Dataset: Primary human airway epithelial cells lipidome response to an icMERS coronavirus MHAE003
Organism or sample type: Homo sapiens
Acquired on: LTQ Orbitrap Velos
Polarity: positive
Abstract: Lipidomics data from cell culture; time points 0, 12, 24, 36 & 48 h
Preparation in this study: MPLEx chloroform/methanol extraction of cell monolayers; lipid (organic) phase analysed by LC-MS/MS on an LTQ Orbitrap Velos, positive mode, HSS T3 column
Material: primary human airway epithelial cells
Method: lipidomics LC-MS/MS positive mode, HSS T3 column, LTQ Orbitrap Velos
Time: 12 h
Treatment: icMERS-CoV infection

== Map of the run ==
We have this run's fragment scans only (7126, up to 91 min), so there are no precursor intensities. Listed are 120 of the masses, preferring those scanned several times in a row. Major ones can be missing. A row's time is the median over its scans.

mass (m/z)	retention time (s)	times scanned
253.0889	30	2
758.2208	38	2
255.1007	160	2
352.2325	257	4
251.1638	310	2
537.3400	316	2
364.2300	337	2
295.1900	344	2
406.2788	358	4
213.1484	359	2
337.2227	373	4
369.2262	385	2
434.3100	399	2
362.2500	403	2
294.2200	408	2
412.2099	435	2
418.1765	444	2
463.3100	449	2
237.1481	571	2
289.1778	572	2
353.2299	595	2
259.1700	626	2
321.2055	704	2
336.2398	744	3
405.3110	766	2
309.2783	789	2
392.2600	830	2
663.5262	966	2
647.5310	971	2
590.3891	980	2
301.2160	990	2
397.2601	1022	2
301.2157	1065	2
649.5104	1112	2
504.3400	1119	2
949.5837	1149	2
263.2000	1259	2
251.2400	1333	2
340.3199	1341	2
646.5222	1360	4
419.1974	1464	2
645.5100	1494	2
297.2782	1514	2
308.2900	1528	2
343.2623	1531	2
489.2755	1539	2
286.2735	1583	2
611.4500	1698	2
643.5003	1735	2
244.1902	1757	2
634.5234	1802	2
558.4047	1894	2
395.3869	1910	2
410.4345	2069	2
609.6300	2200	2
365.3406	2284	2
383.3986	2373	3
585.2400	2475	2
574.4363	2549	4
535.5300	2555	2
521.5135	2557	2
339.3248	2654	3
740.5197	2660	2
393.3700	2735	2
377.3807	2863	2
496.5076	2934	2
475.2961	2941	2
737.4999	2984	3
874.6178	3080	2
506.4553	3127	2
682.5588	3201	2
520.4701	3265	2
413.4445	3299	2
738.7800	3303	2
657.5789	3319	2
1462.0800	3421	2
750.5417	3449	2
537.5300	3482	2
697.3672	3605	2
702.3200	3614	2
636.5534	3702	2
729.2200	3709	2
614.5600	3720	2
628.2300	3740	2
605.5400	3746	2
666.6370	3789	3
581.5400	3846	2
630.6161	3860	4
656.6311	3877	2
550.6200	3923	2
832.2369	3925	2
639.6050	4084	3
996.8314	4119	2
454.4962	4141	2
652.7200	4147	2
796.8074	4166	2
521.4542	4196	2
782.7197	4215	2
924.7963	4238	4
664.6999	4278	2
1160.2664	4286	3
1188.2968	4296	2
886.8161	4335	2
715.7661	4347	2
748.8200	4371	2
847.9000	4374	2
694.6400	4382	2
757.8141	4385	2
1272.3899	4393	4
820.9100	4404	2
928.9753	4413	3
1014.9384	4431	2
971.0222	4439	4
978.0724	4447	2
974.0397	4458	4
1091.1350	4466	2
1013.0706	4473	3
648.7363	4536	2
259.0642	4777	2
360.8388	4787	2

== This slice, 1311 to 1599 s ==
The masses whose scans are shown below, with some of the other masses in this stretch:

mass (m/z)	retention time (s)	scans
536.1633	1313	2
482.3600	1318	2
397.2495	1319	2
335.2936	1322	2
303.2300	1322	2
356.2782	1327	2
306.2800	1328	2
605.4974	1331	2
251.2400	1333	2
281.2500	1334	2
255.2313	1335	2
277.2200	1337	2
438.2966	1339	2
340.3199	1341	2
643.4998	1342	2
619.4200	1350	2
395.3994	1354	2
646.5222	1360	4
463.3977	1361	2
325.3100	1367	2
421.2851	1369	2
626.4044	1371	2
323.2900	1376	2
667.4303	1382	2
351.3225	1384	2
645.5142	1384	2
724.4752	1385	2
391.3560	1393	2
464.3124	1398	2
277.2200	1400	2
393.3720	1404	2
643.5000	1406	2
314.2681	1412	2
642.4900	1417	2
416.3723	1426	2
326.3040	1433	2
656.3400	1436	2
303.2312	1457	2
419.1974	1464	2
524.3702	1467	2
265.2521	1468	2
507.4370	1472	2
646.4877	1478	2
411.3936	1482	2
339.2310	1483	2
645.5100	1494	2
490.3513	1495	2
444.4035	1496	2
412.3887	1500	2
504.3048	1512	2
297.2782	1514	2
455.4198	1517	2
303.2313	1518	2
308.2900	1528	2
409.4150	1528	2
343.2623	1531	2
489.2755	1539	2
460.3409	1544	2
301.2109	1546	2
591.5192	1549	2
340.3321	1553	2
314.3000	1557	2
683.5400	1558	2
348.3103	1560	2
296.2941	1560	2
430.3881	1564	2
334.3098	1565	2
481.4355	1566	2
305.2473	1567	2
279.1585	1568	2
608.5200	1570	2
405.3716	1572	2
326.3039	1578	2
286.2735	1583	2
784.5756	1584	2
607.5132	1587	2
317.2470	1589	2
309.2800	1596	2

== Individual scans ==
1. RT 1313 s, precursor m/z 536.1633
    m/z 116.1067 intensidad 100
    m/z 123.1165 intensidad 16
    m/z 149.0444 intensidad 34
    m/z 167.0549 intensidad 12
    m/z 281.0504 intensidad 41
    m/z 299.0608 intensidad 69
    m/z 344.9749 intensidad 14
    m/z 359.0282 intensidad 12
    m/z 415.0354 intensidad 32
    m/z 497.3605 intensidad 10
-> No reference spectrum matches. Formula: undetermined. Low-mass fragments fit 123.1165 C9H15+.

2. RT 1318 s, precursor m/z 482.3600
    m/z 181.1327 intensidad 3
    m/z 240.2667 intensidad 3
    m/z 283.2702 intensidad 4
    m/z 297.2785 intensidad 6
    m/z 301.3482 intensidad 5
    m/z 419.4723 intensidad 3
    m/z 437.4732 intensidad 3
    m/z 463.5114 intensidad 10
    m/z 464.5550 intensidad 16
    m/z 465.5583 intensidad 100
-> The ion is C24H53NO6P+. This scan alone may not settle the call.

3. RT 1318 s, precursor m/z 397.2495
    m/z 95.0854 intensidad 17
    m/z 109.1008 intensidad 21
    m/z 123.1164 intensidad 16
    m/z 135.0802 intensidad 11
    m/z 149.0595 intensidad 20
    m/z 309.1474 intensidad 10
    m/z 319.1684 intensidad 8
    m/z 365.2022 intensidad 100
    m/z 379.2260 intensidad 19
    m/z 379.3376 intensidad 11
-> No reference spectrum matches. Formula candidates: C21H37N2O3S+, score 0.09. Low-mass fragments fit 123.1164 C9H15+, 109.1008 C8H13+, 95.0854 C7H11+.

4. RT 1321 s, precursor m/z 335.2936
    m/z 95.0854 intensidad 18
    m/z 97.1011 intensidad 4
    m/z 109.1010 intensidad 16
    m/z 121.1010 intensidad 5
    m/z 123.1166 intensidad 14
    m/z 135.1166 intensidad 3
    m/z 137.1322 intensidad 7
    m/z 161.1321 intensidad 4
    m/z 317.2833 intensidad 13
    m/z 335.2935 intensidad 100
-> The ion is C22H39O2+. Confidence 1.00.
Assigned peaks: 335.2935: C22H39O2+ precursor; 317.2833: C22H37O+ (H2O lost); 161.1321: C12H17+; 137.1322: C10H17+; 135.1166: C10H15+; 123.1166: C9H15+; 121.1010: C9H13+; 109.1010: C8H13+; 97.1011: C7H13+; 95.0854: C7H11+

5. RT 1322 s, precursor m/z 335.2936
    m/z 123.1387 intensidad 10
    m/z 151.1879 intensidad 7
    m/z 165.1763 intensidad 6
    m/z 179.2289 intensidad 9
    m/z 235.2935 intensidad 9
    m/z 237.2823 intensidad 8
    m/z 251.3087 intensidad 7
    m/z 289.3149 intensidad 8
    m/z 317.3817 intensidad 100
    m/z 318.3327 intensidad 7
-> The ion is C22H39O2+. This scan alone may not settle the call. Much of the strong signal is not assigned to this ion.

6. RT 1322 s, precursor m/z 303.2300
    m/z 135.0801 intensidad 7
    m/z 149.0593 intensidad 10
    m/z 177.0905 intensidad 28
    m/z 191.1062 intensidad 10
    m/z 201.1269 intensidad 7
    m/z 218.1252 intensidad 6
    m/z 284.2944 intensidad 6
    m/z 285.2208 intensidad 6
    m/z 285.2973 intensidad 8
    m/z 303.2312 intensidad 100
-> Best ion formula, uncertain: C20H31O2+. Confidence 0.80.
Assigned peaks: 303.2312: C20H31O2+ precursor; 285.2208: C20H29O+ (H2O lost); 201.1269: C14H17O+; 191.1062: C12H15O2+; 177.0905: C11H13O2+; 149.0593: C9H9O2+; 135.0801: C9H11O+

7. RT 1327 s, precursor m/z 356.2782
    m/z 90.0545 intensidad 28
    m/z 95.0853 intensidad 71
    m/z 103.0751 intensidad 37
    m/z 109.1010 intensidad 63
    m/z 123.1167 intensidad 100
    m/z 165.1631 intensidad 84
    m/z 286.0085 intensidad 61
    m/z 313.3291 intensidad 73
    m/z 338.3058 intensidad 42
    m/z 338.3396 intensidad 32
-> Best ion formula, uncertain: C20H38NO4+. This scan alone may not settle the call. Confidence 0.86.
Assigned peaks: 165.1631: C12H21+; 123.1167: C9H15+; 109.1010: C8H13+; 103.0751: C5H11O2+; 95.0853: C7H11+; 90.0545: C3H8NO2+

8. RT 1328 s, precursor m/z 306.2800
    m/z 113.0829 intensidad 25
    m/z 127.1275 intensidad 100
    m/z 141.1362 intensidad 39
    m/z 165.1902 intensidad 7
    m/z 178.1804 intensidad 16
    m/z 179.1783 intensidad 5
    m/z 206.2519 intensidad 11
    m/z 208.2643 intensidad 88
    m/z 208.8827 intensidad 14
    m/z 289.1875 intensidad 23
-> The ion is C20H36NO+. This scan alone may not settle the call. Much of the strong signal is not assigned to this ion.

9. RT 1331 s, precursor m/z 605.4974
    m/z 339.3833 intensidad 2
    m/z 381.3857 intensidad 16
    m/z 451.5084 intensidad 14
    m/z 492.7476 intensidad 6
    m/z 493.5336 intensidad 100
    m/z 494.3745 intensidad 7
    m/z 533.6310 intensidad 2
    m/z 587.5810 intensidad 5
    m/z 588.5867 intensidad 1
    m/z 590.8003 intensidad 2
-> Likely inorganic or metal-containing ion. Confidence 0.80.

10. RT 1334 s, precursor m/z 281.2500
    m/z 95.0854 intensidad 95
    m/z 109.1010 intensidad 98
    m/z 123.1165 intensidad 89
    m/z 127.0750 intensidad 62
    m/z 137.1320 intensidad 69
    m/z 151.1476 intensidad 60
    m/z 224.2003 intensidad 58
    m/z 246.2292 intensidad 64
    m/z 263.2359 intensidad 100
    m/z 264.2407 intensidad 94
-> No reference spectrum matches. Formula: undetermined.

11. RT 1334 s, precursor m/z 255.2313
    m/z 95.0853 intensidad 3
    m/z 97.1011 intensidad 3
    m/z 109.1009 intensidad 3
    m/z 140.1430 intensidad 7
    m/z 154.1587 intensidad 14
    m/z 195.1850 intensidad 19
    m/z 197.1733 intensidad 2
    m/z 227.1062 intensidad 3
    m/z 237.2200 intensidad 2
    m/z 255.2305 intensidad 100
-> C16H31O2+; most likely C16H30O2 as [M+H]+. No structure assigned.

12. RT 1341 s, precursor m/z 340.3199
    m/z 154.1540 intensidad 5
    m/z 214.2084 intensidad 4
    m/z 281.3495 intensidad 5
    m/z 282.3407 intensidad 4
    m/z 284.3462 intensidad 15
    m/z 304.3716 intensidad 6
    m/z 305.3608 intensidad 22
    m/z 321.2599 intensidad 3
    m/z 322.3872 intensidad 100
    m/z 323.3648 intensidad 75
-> Best ion formula, uncertain: C21H42NO2+. Much of the strong signal is not assigned to this ion.

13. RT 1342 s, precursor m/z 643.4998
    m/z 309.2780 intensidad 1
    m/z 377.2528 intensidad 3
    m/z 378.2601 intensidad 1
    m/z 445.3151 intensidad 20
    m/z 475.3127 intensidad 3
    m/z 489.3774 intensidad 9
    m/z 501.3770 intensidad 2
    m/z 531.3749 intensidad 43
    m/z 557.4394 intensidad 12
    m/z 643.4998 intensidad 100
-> Likely inorganic or metal-containing ion. This scan alone may not settle the call. Confidence 0.78.

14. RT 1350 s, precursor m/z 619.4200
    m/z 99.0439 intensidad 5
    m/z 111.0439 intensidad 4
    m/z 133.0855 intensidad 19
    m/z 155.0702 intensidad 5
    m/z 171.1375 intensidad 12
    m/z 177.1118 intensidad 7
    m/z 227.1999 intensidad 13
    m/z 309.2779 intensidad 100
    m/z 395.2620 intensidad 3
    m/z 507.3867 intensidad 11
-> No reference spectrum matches. Formula candidates: C36H59O8+, score 0.25.

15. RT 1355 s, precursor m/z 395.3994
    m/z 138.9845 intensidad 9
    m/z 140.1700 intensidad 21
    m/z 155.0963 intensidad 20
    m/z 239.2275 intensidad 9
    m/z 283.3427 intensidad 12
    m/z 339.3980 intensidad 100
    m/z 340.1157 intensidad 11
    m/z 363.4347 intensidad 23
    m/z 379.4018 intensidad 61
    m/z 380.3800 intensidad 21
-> The ion is C25H51N2O+. This scan alone may not settle the call.

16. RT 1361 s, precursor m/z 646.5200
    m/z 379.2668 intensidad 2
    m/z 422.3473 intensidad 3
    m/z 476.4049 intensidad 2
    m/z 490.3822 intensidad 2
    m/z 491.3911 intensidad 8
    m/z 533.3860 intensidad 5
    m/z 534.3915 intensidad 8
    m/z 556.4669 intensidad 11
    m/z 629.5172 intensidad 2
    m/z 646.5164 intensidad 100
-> Likely inorganic or metal-containing ion. This scan alone may not settle the call. Confidence 0.78.

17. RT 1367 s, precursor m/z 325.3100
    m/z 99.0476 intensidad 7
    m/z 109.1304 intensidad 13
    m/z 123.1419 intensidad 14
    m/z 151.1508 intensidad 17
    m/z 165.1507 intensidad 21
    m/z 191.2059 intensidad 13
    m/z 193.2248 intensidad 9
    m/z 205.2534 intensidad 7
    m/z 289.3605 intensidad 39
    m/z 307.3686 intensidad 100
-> The ion is C21H41O2+. This scan alone may not settle the call. Much of the strong signal is not assigned to this ion.

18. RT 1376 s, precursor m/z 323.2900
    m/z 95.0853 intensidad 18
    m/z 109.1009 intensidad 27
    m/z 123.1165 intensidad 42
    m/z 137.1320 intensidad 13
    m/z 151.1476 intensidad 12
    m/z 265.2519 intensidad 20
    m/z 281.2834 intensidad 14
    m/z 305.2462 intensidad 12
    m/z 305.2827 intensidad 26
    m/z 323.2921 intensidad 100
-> Best ion formula, uncertain: C21H39O2+. Confidence 0.79.
Assigned peaks: 323.2921: C21H39O2+ precursor; 305.2827: C21H37O+ (H2O lost); 281.2834: C19H37O+ (C2H2O lost); 265.2519: C18H33O+ (C3H6O lost); 151.1476: C11H19+; 137.1320: C10H17+; 123.1165: C9H15+; 109.1009: C8H13+; 95.0853: C7H11+

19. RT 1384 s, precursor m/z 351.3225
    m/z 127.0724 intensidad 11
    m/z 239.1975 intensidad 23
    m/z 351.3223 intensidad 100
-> C19H39N6+; most likely C19H38N6 as [M+H]+. No structure assigned. Confidence 0.80.
Candidates for C19H38N6 [M+H]+, with the chance of each: CC(C)(C)CC(C)(C)Nc1nc(N)nc(NC(C)(C)CC(C)(C)C)n1 (in silico) 18%; not listed 82%
Assigned peaks: 351.3223: C19H39N6+ precursor; 239.1975: C11H23N6+

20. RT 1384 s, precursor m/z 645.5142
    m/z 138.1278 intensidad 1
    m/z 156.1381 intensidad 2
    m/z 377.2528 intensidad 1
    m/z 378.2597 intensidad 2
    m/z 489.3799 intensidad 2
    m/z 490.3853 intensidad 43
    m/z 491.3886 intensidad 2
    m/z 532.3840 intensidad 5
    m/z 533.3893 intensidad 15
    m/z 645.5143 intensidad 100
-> Likely inorganic or metal-containing ion. This scan alone may not settle the call. Confidence 0.76.

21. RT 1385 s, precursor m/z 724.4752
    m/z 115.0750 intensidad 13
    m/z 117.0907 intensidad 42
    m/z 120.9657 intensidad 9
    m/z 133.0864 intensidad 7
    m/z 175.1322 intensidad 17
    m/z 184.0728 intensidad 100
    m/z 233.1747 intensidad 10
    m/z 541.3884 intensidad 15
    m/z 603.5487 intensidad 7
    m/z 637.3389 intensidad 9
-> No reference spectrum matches. Formula: undetermined. Low-mass fragments fit 133.0864 C6H13O3+.

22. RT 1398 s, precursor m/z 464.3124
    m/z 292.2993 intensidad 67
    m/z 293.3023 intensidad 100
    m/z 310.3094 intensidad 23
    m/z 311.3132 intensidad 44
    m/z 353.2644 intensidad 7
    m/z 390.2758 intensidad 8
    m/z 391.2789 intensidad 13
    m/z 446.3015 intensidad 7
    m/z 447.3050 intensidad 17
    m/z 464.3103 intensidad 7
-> The ion is C23H47NO6P+.

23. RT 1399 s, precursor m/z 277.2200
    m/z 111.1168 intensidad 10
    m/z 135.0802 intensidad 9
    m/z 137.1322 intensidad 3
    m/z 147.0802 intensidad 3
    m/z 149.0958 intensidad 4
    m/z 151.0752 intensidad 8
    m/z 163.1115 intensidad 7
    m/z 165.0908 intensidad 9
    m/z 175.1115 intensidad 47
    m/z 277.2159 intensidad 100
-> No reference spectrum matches. Formula: undetermined.

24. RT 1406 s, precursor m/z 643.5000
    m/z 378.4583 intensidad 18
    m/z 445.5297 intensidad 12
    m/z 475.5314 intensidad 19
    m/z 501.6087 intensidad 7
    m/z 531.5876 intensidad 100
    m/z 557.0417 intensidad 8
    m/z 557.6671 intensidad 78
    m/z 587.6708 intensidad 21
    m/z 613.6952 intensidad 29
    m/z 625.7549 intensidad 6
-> Likely inorganic or metal-containing ion. This scan alone may not settle the call. Confidence 0.77.

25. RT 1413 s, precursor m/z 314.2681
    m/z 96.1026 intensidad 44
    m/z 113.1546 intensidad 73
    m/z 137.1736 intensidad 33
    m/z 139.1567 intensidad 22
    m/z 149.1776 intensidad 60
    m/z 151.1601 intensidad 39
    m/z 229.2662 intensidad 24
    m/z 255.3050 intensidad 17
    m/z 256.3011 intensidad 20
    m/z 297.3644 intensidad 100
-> Best ion formula, uncertain: C18H36NO3+. Much of the strong signal is not assigned to this ion.

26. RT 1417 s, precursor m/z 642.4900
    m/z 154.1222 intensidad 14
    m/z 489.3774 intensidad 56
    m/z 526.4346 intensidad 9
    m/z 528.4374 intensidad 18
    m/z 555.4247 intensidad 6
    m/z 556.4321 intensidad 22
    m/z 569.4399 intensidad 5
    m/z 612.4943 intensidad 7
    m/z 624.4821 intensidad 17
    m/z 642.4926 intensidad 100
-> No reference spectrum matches. Formula candidates: C36H68NO8+, score 0.86. The first would be C36H67NO8 as [M+H]+. Under C36H68NO8+: fragment formulas: 624.4821 C36H66NO7+, 569.4399 C33H61O7+, 555.4247 C32H59O7+, 489.3774 C27H53O7+, 154.1222 C9H16NO+. Mass differences fit H2O to 624.4821.

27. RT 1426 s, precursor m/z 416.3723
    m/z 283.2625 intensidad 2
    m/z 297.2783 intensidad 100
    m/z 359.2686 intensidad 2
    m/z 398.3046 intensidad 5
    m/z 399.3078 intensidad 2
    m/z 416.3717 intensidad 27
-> The ion is C24H50NO4+. Confidence 0.92. Class: Fatty Acyls.
Assigned peaks: 416.3717: C24H50NO4+ precursor; 297.2783: C19H37O2+

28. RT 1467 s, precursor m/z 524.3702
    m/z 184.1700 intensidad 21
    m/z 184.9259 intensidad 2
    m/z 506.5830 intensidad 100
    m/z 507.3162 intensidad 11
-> Best ion formula, uncertain: C26H55NO7P+. Much of the strong signal is not assigned to this ion.

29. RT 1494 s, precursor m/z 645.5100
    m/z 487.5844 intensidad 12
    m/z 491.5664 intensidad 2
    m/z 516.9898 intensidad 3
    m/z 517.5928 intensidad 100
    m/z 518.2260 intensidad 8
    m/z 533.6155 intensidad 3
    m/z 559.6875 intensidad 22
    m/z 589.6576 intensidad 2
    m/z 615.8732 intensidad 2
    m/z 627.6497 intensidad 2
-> Likely inorganic or metal-containing ion. This scan alone may not settle the call. Confidence 0.58.

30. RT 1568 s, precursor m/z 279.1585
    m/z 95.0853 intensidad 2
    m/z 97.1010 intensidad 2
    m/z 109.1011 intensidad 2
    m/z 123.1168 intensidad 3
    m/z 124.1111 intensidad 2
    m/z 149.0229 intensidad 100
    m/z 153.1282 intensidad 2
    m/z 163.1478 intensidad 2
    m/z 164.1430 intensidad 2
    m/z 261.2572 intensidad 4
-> Tentatively Dibutyl phthalate, CCCCOC(=O)c1ccccc1C(=O)OCCCC or a related isomer (C16H22O4, [M+H]+). Confidence 0.50. Class: Benzene and substituted derivatives.
Assigned peaks: 149.0229: C8H5O3+

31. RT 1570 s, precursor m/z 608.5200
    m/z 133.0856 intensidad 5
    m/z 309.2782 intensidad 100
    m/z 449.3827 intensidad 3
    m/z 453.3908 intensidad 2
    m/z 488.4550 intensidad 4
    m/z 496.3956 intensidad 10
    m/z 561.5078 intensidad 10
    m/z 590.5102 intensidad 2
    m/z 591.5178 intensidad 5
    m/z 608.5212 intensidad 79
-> Likely inorganic or metal-containing ion. This scan alone may not settle the call. Confidence 0.78.

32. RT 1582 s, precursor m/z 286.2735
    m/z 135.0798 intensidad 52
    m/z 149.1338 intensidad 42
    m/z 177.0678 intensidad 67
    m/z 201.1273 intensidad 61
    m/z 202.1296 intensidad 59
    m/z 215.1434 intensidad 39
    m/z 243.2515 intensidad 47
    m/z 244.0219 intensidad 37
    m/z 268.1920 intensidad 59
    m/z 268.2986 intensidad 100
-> Best ion formula, uncertain: C17H36NO2+.

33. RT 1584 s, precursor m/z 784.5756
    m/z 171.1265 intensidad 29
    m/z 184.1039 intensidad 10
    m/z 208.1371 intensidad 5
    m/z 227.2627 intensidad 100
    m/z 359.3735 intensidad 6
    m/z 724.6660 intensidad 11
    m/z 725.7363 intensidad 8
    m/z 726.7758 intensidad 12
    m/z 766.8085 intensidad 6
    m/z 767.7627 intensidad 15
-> The ion is C40H82NO13+. This scan alone may not settle the call.

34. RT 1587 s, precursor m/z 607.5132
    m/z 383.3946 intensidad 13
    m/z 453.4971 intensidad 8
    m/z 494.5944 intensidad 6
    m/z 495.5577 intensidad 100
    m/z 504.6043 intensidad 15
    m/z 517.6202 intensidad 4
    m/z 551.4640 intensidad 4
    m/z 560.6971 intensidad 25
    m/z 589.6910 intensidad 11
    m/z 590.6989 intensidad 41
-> Likely inorganic or metal-containing ion. This scan alone may not settle the call. Confidence 0.78.

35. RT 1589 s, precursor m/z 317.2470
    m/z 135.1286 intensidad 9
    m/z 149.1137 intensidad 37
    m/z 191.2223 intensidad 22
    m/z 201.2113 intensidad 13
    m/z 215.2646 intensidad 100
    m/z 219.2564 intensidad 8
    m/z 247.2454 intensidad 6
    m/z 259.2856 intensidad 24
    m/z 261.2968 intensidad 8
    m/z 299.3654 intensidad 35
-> The ion is C21H33O2+. This scan alone may not settle the call. Much of the strong signal is not assigned to this ion.

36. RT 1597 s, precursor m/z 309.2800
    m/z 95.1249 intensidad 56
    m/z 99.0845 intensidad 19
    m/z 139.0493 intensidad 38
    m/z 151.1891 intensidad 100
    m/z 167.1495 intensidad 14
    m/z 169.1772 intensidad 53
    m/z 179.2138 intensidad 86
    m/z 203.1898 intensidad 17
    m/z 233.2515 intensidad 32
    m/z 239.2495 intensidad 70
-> The ion is C20H37O2+. This scan alone may not settle the call. Much of the strong signal is not assigned to this ion.

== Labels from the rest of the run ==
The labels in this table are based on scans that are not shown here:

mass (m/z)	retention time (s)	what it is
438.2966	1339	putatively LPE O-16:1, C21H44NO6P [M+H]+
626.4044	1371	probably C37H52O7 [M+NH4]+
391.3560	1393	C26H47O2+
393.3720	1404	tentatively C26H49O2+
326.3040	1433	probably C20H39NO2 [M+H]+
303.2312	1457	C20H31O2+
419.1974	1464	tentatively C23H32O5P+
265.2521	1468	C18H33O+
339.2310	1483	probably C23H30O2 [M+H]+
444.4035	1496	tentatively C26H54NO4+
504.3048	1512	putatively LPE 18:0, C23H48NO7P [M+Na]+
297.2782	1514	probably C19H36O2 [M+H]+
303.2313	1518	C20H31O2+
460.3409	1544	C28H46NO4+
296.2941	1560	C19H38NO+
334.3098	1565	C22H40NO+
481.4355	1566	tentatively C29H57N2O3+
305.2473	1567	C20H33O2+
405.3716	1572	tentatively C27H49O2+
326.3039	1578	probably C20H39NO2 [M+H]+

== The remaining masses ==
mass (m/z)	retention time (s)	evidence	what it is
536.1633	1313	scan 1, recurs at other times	unlabelled (perhaps background, or a peak's tail)
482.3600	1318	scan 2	probably C24H53NO6P+
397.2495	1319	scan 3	unlabelled
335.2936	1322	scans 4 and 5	C22H39O2+
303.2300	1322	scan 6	tentatively C20H31O2+
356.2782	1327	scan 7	tentatively C20H38NO4+
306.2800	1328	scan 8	probably C20H36NO+ (the spectrum may be mixed)
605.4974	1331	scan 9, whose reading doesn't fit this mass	unlabelled
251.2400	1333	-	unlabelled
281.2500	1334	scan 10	unlabelled
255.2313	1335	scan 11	probably C16H30O2 [M+H]+
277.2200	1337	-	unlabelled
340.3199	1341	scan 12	tentatively C21H42NO2+ (the spectrum may be mixed)
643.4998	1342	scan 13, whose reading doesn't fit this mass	unlabelled
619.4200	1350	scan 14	unlabelled
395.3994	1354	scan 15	probably C25H51N2O+
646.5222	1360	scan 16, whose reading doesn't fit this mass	unlabelled
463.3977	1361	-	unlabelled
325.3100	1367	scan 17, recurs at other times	probably C21H41O2+ (the spectrum may be mixed) (perhaps background, or a peak's tail)
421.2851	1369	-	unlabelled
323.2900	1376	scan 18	tentatively C21H39O2+
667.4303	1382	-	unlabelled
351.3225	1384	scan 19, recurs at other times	probably C19H38N6 [M+H]+ (perhaps background, or a peak's tail)
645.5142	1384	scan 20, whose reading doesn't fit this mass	unlabelled
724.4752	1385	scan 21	unlabelled
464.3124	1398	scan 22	probably C23H47NO6P+
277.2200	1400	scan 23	unlabelled
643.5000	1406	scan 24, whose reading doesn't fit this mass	unlabelled
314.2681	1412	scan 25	tentatively C18H36NO3+ (the spectrum may be mixed)
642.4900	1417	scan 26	unlabelled
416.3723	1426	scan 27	C24H50NO4+
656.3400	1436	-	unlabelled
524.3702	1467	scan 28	tentatively C26H55NO7P+ (the spectrum may be mixed)
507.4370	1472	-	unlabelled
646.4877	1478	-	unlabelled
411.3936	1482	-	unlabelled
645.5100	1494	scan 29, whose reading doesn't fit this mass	unlabelled
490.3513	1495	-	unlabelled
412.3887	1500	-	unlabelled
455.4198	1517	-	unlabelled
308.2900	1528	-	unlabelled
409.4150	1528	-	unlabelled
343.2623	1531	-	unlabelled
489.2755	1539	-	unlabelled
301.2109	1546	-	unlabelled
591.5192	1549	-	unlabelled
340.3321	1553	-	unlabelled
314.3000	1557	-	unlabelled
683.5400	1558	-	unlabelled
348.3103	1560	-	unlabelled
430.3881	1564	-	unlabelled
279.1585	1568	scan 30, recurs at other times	tentatively Dibutyl phthalate or an isomer, C16H22O4 [M+H]+, usually a lab contaminant (perhaps background, or a peak's tail)
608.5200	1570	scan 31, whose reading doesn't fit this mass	unlabelled
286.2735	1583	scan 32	tentatively C17H36NO2+
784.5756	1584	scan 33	probably C40H82NO13+
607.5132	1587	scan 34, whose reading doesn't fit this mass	unlabelled
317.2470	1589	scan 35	probably C21H33O2+ (the spectrum may be mixed)
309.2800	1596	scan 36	probably C20H37O2+ (the spectrum may be mixed)